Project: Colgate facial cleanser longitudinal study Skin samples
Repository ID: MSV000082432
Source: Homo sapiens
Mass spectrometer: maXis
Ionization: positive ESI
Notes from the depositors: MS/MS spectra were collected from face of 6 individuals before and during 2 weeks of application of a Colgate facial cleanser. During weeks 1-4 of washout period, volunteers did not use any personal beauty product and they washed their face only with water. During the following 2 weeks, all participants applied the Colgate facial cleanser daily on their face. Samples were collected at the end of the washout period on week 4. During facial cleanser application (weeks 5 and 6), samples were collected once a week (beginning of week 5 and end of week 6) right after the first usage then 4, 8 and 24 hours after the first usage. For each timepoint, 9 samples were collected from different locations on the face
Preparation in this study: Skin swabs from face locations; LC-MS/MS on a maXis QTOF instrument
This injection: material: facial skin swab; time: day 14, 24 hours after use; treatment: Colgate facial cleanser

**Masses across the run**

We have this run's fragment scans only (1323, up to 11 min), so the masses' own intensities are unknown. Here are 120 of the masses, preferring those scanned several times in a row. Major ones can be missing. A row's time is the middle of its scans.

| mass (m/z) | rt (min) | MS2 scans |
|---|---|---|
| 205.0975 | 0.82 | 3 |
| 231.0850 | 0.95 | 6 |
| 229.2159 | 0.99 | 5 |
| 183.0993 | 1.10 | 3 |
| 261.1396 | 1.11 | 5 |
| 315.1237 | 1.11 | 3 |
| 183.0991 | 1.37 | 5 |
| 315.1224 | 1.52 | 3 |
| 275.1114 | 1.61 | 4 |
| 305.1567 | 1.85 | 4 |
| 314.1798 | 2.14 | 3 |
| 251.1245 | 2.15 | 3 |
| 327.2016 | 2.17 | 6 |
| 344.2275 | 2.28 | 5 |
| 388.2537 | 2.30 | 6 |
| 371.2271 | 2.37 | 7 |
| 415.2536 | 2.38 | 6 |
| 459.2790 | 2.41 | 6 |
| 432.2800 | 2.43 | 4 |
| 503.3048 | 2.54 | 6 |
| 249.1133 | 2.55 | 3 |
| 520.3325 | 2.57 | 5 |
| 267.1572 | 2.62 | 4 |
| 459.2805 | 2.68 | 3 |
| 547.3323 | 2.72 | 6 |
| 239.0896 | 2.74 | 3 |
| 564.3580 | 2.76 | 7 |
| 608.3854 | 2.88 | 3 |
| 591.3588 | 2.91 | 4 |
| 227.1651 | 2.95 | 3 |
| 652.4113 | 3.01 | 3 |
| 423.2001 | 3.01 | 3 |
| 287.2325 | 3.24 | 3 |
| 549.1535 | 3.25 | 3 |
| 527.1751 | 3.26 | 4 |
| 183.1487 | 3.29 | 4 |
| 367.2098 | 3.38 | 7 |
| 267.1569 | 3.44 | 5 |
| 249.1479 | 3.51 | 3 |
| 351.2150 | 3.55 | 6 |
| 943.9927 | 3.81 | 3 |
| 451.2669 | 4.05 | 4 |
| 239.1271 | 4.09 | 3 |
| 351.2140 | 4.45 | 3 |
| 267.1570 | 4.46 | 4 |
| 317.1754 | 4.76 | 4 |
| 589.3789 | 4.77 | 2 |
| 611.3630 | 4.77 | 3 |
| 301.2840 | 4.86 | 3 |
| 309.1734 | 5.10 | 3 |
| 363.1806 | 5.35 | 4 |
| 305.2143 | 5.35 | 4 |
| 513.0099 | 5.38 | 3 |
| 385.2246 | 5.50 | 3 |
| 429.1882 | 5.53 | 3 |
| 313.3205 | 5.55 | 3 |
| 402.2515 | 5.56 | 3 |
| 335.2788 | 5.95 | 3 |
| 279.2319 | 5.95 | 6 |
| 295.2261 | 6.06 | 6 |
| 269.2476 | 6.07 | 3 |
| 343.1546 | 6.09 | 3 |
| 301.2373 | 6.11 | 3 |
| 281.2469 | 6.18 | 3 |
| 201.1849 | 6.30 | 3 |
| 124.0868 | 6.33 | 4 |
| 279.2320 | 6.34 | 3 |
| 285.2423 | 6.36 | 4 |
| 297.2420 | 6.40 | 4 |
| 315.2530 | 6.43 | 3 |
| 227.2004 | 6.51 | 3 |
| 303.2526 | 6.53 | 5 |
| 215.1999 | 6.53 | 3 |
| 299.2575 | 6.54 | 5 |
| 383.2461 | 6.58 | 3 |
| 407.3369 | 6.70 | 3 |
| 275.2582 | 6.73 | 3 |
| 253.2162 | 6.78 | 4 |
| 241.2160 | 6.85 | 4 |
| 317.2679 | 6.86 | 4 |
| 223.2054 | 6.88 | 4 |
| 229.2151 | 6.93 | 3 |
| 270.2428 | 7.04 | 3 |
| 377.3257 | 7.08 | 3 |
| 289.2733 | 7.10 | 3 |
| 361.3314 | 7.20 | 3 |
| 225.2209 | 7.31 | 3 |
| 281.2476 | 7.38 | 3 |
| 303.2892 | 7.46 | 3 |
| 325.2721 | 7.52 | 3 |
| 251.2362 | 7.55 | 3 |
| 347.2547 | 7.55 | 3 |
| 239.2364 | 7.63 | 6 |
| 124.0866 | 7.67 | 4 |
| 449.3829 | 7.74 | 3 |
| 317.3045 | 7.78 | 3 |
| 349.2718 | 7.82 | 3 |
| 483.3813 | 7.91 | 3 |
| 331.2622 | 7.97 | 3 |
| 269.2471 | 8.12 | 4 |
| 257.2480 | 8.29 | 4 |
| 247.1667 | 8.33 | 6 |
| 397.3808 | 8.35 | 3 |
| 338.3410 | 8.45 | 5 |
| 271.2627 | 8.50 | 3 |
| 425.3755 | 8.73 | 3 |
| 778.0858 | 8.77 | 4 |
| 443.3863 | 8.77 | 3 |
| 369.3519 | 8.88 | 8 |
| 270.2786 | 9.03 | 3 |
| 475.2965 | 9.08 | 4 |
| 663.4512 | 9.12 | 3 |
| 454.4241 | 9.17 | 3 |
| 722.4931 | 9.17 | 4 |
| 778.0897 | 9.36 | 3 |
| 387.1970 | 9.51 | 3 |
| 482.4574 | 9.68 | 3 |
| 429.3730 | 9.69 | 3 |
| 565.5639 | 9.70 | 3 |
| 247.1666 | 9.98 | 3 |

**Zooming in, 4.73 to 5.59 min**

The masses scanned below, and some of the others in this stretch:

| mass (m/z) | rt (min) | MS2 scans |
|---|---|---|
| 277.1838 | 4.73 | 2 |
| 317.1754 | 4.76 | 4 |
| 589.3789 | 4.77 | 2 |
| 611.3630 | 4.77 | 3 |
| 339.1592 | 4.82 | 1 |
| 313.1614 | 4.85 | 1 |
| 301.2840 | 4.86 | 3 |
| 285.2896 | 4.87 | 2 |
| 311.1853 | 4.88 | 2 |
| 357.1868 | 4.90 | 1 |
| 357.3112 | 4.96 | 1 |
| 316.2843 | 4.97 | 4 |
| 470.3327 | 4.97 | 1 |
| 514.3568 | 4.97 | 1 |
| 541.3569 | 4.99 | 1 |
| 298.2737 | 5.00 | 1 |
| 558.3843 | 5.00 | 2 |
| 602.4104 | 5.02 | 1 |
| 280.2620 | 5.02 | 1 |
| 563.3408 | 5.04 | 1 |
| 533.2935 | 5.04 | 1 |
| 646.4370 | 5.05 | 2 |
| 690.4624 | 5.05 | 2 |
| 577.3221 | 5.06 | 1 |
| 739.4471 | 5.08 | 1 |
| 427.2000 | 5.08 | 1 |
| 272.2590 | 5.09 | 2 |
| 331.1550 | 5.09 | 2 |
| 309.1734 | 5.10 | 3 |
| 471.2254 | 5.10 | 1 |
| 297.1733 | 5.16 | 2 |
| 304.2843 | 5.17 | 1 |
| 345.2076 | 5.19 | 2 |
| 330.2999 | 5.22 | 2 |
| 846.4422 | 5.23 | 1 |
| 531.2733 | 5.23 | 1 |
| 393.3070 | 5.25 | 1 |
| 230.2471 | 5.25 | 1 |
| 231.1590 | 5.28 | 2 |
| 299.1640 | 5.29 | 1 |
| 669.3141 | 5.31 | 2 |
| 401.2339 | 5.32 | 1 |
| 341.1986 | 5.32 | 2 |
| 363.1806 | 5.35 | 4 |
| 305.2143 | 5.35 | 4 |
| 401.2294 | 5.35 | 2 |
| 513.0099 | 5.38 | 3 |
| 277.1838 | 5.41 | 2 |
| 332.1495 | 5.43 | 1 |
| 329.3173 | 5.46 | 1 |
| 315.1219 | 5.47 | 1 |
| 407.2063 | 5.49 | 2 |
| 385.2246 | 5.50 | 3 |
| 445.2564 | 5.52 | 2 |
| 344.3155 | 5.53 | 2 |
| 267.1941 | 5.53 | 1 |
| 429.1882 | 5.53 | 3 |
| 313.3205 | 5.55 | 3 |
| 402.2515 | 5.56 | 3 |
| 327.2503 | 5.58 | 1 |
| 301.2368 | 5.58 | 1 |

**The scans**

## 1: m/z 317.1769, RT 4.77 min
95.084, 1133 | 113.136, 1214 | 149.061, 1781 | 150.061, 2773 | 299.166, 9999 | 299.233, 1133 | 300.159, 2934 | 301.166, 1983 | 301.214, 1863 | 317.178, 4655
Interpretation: Mass differences fit H2O to 299.166. Ion formula probably C19H25O4+. This scan alone may not settle the call.

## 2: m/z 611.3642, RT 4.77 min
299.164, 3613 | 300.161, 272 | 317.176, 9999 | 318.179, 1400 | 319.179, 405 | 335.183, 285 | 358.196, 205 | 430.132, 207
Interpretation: Ion formula probably C28H60NaO8S2+.

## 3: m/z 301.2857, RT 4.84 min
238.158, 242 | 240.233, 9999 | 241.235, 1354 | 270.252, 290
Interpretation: Likely formula C17H36N2O2 ([M+H]+, ion C17H37N2O2+). This scan alone may not settle the call.
Structure candidates for C17H36N2O2 [M+H]+, most likely first: lauramidopropyl dimethylamine oxide, CCCCCCCCCCCC(=O)NCCC[N+](C)(C)[O-] 45% | not listed 55%

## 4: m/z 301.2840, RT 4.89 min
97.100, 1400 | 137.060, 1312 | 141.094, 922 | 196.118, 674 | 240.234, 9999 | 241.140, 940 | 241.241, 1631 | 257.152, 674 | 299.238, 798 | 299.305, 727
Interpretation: Formula candidates: C17H37N2O2+ 0.30. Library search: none.

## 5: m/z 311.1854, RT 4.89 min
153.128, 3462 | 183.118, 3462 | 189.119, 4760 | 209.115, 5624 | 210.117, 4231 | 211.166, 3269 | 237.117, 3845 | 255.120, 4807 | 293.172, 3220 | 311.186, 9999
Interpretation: Ion formula probably C17H27O5+. Another ion of the same compound would help confirm this. Some main peaks are unassigned, so the spectrum may be mixed.

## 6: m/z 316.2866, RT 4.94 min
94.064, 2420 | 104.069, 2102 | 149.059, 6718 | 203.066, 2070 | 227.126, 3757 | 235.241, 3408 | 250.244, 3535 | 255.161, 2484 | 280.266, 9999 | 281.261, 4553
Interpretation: Mass differences fit 2 H2O to 280.266. Ion formula C18H38NO3+; adduct and structure open. This scan alone may not settle the call. Some main peaks are unassigned, so the spectrum may be mixed.

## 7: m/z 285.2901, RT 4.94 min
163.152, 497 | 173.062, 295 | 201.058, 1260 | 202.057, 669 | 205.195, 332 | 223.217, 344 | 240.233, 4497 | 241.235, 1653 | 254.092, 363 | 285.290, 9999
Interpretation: Mass differences fit C2H7N to 240.233. Fragments: 240.233 C15H30NO+, 223.217 C14H27N2+. Ion formula probably C17H37N2O+.
Structure candidates for C17H36N2O [M+H]+, most likely first: N-[2-(dimethylamino)ethyl]tridecanamide, CCCCCCCCCCCCC(=O)NCCN(C)C 28% | N-[3-(Dimethylamino)propyl]dodecanamide, CCCCCCCCCCCC(=O)NCCCN(C)C 7% | not listed 65%

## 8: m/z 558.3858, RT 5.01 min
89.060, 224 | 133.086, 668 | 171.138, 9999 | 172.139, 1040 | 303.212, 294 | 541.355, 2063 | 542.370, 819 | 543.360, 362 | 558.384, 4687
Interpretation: Likely CCCCCCCC(=O)OCCOCCOCCOCCOCCOCCOCCOCCOCCO (C26H52O11, [M+NH4]+). Likely class: Fatty Acyls.
Structure candidates for C26H52O11 [M+NH4]+, most likely first: CCCCCCCC(=O)OCCOCCOCCOCCOCCOCCOCCOCCOCCO 72% | CCCCC(CC)C(=O)OCCOCCOCCOCCOCCOCCOCCOCCOCCO 5% | not listed 23%

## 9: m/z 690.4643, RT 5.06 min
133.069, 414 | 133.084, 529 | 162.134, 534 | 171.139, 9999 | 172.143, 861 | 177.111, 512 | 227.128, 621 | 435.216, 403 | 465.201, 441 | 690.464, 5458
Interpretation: Ion formula probably C32H68NO14+. Another ion of the same compound would help confirm this.

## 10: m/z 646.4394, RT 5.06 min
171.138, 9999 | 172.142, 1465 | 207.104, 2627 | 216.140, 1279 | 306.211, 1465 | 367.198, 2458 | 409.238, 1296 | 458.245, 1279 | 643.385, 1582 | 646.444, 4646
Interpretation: Ion formula probably C30H64NO13+. Another ion of the same compound would help confirm this.

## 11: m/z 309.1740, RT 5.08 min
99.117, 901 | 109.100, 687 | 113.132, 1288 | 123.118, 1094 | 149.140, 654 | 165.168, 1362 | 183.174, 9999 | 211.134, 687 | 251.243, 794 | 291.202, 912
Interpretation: Likely formula C14H28O5S ([M+H]+, ion C14H29O5S+). This scan alone may not settle the call.
Structure candidates for C14H28O5S [M+H]+, most likely first: 2-dodecanoyloxyethanesulfonic acid, CCCCCCCCCCCC(=O)OCCS(=O)(=O)O 26% | 2-hydroxyethylsulfonyl dodecanoate, CCCCCCCCCCCC(=O)OS(=O)(=O)CCO 3% | not listed 71%

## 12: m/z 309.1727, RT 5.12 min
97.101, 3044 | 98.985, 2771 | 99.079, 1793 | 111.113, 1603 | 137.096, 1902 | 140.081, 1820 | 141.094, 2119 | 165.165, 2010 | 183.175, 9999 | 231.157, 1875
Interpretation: Assigned product ions: 183.175 C12H23O+, 165.165 C12H21+, 97.101 C7H13+. [M+H]+ of C14H28O5S; a weak lead is 2-dodecanoyloxyethanesulfonic acid, CCCCCCCCCCCC(=O)OCCS(=O)(=O)O or something close to it.

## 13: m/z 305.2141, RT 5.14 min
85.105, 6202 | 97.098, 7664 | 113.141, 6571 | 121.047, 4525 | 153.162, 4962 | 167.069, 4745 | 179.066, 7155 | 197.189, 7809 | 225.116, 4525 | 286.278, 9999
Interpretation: Ion formula probably C16H33O3S+. This scan alone may not settle the call.

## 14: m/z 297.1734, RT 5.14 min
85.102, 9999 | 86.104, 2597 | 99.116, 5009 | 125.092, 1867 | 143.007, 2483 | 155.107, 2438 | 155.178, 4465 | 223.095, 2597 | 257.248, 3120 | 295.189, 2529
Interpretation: By mass alone: 155.178 C11H23+, 99.116 C7H15+, 85.102 C6H13+. Formula: undetermined. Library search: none.

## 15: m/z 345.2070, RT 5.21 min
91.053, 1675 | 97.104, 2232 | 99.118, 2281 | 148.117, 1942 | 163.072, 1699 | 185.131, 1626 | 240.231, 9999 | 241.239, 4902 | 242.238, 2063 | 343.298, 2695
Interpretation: Ion formula probably C21H29O4+. This scan alone may not settle the call. Some main peaks are unassigned, so the spectrum may be mixed.

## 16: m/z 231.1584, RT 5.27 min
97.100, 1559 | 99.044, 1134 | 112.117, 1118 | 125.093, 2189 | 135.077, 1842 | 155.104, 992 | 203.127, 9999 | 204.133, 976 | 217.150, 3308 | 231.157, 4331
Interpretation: Mass differences fit C2H4 to 203.127. Fragments: 203.127 C10H19O4+, 99.044 C5H7O2+, 97.100 C7H13+. Likely formula C12H22O4 ([M+H]+, ion C12H23O4+). Likely class: Fatty Acyls.
Structure candidates for C12H22O4 [M+H]+, most likely first: 9-O-ethyl 1-O-methyl nonanedioate, CCOC(=O)CCCCCCCC(=O)OC 46% | ethyl 8-acetyloxyoctanoate, CCOC(=O)CCCCCCCOC(C)=O 12% | ethyl 5-acetyloxyoctanoate, CCCC(CCCC(=O)OCC)OC(C)=O 10% | not listed 32%

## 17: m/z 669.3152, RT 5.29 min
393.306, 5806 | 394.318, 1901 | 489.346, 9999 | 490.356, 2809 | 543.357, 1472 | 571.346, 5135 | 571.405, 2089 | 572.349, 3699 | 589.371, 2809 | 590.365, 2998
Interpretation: Formula: undetermined. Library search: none.

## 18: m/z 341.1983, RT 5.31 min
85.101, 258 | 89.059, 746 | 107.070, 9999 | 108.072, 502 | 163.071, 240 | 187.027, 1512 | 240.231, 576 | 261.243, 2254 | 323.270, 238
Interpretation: Mass differences fit SO3 to 261.243. Fragment formulas: 261.243 C15H33O3+, 107.070 C4H11O3+. [M+H]+ of C15H32O6S; a weak lead is 2-(2-undecoxyethoxy)ethyl hydrogen sulfate, CCCCCCCCCCCOCCOCCOS(=O)(=O)O or something close to it. Likely class: Organic sulfuric acids and derivatives.

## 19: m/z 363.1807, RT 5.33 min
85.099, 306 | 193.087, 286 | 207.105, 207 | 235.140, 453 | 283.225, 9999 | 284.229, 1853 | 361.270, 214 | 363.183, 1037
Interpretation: Comes out with scan 18, and the two masses fit one molecule, C15H32O6S, as [M+H]+ there and [M+Na]+ here. So this ion is probably C15H32NaO6S+.
Structure candidates for C15H32O6S [M+Na]+, most likely first: 2-(2-undecoxyethoxy)ethyl hydrogen sulfate, CCCCCCCCCCCOCCOCCOS(=O)(=O)O 25% | (3-dodecoxy-2-hydroxypropyl) hydrogen sulfate, CCCCCCCCCCCCOCC(O)COS(=O)(=O)O 12% | (2-dodecoxy-3-hydroxypropyl) hydrogen sulfate, CCCCCCCCCCCCOC(CO)COS(=O)(=O)O 4% | 2,3-dihydroxypentadecyl hydrogen sulfate, CCCCCCCCCCCCC(O)C(O)COS(=O)(=O)O 3% | not listed 56%

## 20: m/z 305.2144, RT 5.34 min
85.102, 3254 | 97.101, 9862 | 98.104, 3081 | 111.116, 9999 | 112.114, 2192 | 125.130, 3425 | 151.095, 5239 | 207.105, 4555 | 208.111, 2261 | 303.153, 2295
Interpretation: Ion formula probably C16H33O3S+. This scan alone may not settle the call.

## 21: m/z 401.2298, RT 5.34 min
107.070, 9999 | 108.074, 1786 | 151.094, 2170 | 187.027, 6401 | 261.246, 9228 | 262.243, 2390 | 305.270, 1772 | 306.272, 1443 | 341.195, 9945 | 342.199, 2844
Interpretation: By mass alone: 107.070 C4H11O3+. Formula: undetermined. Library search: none.

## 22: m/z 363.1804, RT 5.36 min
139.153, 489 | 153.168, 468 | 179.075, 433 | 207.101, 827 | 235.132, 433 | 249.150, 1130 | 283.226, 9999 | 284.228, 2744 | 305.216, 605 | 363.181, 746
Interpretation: Comes out with scan 18, and the two masses fit one molecule, C15H32O6S, as [M+H]+ there and [M+Na]+ here. So this ion is probably C15H32NaO6S+.
Structure candidates for C15H32O6S [M+Na]+, most likely first: 2-(2-undecoxyethoxy)ethyl hydrogen sulfate, CCCCCCCCCCCOCCOCCOS(=O)(=O)O 18% | (3-dodecoxy-2-hydroxypropyl) hydrogen sulfate, CCCCCCCCCCCCOCC(O)COS(=O)(=O)O 9% | (2-dodecoxy-3-hydroxypropyl) hydrogen sulfate, CCCCCCCCCCCCOC(CO)COS(=O)(=O)O 3% | not listed 70%

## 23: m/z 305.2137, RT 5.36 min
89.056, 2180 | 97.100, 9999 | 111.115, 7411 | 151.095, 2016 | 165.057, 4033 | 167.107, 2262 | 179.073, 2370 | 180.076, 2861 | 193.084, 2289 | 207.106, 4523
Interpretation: Ion formula probably C16H33O3S+. This scan alone may not settle the call.

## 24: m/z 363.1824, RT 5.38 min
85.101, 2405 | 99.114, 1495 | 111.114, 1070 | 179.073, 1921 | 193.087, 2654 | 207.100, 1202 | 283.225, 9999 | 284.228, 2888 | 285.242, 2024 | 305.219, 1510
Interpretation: Elutes with scan 18, and the two masses fit one molecule, C15H32O6S, as [M+H]+ there and [M+Na]+ here. That would make the ion C15H32NaO6S+.
Structure candidates for C15H32O6S [M+Na]+, most likely first: 2-(2-undecoxyethoxy)ethyl hydrogen sulfate, CCCCCCCCCCCOCCOCCOS(=O)(=O)O 18% | (3-dodecoxy-2-hydroxypropyl) hydrogen sulfate, CCCCCCCCCCCCOCC(O)COS(=O)(=O)O 9% | (2-dodecoxy-3-hydroxypropyl) hydrogen sulfate, CCCCCCCCCCCCOC(CO)COS(=O)(=O)O 3% | not listed 70%

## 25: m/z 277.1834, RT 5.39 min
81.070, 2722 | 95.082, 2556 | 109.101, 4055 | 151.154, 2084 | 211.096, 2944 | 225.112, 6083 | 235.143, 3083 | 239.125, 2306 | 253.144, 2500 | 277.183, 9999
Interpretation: Ion formula probably C14H29O3S+. This scan alone may not settle the call. Some main peaks are unassigned, so the spectrum may be mixed.

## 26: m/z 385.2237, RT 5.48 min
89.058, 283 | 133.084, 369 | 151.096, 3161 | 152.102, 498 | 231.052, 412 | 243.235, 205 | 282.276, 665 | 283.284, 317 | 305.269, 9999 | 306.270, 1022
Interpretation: Mass differences fit SO3 to 305.269. [M+H]+ of C17H36O7S; a weak lead is 2-[2-(2-undecoxyethoxy)ethoxy]ethyl hydrogen sulfate, CCCCCCCCCCCOCCOCCOCCOS(=O)(=O)O or something close to it. Likely class: Organic sulfuric acids and derivatives.

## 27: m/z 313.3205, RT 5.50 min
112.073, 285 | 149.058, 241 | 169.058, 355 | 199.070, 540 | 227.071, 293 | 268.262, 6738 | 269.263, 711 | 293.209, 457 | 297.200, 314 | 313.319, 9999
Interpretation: Mass differences fit C2H7N to 268.262. [M+H]+ of C19H40N2O; a weak lead is N-[3-(dimethylamino)propyl]tetradecanamide, CCCCCCCCCCCCCC(=O)NCCCN(C)C or something close to it. Likely class: Fatty Acyls.

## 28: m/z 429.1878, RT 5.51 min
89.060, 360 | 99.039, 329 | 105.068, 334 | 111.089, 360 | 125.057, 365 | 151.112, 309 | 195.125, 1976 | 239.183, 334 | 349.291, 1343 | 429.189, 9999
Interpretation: Comes out with scan 26, and together they fit one molecule, C17H36O7S, as [M+H]+ there and [M+2Na-H]+ here. Without that clue: Ion formula probably C22H30NaO7+. This scan alone may not settle the call.

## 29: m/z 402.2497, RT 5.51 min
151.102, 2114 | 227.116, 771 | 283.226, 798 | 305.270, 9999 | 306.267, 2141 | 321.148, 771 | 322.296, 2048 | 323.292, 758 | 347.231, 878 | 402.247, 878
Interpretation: Comes out with scan 26, and the two masses fit one molecule, C17H36O7S, as [M+H]+ there and [M+NH4]+ here. That would make the ion C17H40NO7S+.

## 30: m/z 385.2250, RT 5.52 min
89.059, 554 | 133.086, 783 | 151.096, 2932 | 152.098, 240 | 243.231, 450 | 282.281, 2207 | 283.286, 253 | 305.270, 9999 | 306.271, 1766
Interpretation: Mass differences fit SO3 to 305.270. [M+H]+ of C17H36O7S; a weak lead is 2-[2-(2-undecoxyethoxy)ethoxy]ethyl hydrogen sulfate, CCCCCCCCCCCOCCOCCOCCOS(=O)(=O)O or something close to it. Likely class: Organic sulfuric acids and derivatives.

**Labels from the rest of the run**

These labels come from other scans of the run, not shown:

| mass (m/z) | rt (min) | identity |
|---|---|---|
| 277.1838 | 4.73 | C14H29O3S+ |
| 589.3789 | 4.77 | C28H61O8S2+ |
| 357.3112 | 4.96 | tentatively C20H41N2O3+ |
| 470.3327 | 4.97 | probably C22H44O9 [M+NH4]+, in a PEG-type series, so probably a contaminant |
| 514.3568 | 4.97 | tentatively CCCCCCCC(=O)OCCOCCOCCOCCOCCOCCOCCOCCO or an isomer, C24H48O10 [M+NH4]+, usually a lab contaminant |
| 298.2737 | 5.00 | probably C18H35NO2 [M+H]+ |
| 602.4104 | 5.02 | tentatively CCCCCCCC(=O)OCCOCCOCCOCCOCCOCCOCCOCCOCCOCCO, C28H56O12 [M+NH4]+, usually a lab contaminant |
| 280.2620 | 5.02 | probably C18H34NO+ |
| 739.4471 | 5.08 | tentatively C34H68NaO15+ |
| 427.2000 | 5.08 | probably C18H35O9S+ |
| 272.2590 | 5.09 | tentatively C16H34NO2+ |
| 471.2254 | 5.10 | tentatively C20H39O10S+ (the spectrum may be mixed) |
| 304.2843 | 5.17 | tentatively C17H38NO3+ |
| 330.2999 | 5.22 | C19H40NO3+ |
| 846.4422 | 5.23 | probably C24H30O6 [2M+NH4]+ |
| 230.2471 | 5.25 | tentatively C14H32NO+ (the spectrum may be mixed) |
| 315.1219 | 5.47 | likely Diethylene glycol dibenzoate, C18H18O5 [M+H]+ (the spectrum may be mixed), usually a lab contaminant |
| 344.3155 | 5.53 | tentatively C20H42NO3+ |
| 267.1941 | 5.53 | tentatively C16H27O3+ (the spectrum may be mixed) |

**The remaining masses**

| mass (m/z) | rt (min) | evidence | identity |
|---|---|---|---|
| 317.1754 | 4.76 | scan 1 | tentatively C19H25O4+ |
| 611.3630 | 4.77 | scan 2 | tentatively C28H60NaO8S2+ |
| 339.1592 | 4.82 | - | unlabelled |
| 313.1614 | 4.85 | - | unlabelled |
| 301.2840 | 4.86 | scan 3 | probably C17H36N2O2 [M+H]+ |
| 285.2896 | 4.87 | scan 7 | tentatively C17H37N2O+ |
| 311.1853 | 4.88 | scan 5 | tentatively C17H27O5+ (the spectrum may be mixed) |
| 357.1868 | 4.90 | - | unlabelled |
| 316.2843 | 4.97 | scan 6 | probably C18H38NO3+ (the spectrum may be mixed) |
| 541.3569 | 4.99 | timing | probably [M+H]+ of the molecule that gives 558.3843 (likely CCCCCCCC(=O)OCCOCCOCCOCCOCCOCCOCCOCCOCCO), usually a lab contaminant |
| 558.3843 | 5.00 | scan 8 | likely CCCCCCCC(=O)OCCOCCOCCOCCOCCOCCOCCOCCOCCO, C26H52O11 [M+NH4]+, usually a lab contaminant |
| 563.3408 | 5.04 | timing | probably [M+Na]+ of the molecule that gives 558.3843 (likely CCCCCCCC(=O)OCCOCCOCCOCCOCCOCCOCCOCCOCCO), usually a lab contaminant |
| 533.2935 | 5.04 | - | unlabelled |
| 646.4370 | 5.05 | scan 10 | tentatively C30H64NO13+, in a PEG-type series, so probably a contaminant |
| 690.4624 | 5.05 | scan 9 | tentatively C32H68NO14+, in a PEG-type series, so probably a contaminant |
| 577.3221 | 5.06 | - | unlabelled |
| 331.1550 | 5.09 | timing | probably [M+Na]+ of the molecule that gives 309.1734 (tentatively 2-dodecanoyloxyethanesulfonic acid or an isomer), usually a lab contaminant |
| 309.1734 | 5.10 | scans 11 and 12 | tentatively 2-dodecanoyloxyethanesulfonic acid or an isomer, C14H28O5S [M+H]+, usually a lab contaminant |
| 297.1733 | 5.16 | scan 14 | unlabelled |
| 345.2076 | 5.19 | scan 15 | tentatively C21H29O4+ (the spectrum may be mixed) |
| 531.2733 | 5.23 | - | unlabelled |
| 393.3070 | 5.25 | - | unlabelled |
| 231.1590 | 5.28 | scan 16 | probably C12H22O4 [M+H]+ |
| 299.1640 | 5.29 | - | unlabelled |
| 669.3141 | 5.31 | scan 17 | unlabelled |
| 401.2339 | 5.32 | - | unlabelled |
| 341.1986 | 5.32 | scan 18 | tentatively 2-(2-undecoxyethoxy)ethyl hydrogen sulfate or an isomer, C15H32O6S [M+H]+, usually a lab contaminant |
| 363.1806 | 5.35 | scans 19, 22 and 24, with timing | probably [M+Na]+ of the molecule that gives 341.1986 (tentatively 2-(2-undecoxyethoxy)ethyl hydrogen sulfate or an isomer), usually a lab contaminant |
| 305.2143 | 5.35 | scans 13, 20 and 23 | tentatively C16H33O3S+ |
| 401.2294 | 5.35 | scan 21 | unlabelled |
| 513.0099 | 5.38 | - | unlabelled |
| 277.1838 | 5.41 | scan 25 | tentatively C14H29O3S+ (the spectrum may be mixed) |
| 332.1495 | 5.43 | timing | probably [M+NH4]+ of the molecule that gives 315.1219 (likely Diethylene glycol dibenzoate), usually a lab contaminant |
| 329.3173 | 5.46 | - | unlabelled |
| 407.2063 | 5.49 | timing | probably [M+Na]+ of the molecule that gives 385.2246 (C17H36O7S), usually a lab contaminant |
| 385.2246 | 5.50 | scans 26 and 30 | tentatively 2-[2-(2-undecoxyethoxy)ethoxy]ethyl hydrogen sulfate or an isomer, C17H36O7S [M+H]+, usually a lab contaminant |
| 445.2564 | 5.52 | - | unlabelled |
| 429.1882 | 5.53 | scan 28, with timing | tentatively C22H30NaO7+, though it may just be [M+2Na-H]+ of the molecule that gives 385.2246 (C17H36O7S), usually a lab contaminant |
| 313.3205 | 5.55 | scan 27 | tentatively N-[3-(dimethylamino)propyl]tetradecanamide or an isomer, C19H40N2O [M+H]+, usually a lab contaminant |
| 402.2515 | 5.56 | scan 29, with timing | probably [M+NH4]+ of the molecule that gives 385.2246 (C17H36O7S), usually a lab contaminant |
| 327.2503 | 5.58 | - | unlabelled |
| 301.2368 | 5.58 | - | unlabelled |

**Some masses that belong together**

- At 5.00 min, 3 masses probably come from one molecule, likely CCCCCCCC(=O)OCCOCCOCCOCCOCCOCCOCCOCCOCCO (C26H52O11), usually a lab contaminant: 558.3843 [M+NH4]+, 541.3569 [M+H]+ and 563.3408 [M+Na]+.
- At 5.10 min, 2 masses probably come from one molecule, tentatively 2-dodecanoyloxyethanesulfonic acid or an isomer (C14H28O5S), usually a lab contaminant: 309.1734 [M+H]+ and 331.1550 [M+Na]+.
- At 5.32 min, 2 masses probably come from one molecule, tentatively 2-(2-undecoxyethoxy)ethyl hydrogen sulfate or an isomer (C15H32O6S), usually a lab contaminant: 341.1986 [M+H]+ and 363.1806 [M+Na]+.
- At 5.47 min, 2 masses probably come from one molecule, likely Diethylene glycol dibenzoate (C18H18O5), usually a lab contaminant: 315.1219 [M+H]+ and 332.1495 [M+NH4]+.
- At 5.50 min, 3 masses probably come from one molecule, tentatively 2-[2-(2-undecoxyethoxy)ethoxy]ethyl hydrogen sulfate or an isomer (C17H36O7S), usually a lab contaminant: 385.2246 [M+H]+, 407.2063 [M+Na]+ and 402.2515 [M+NH4]+.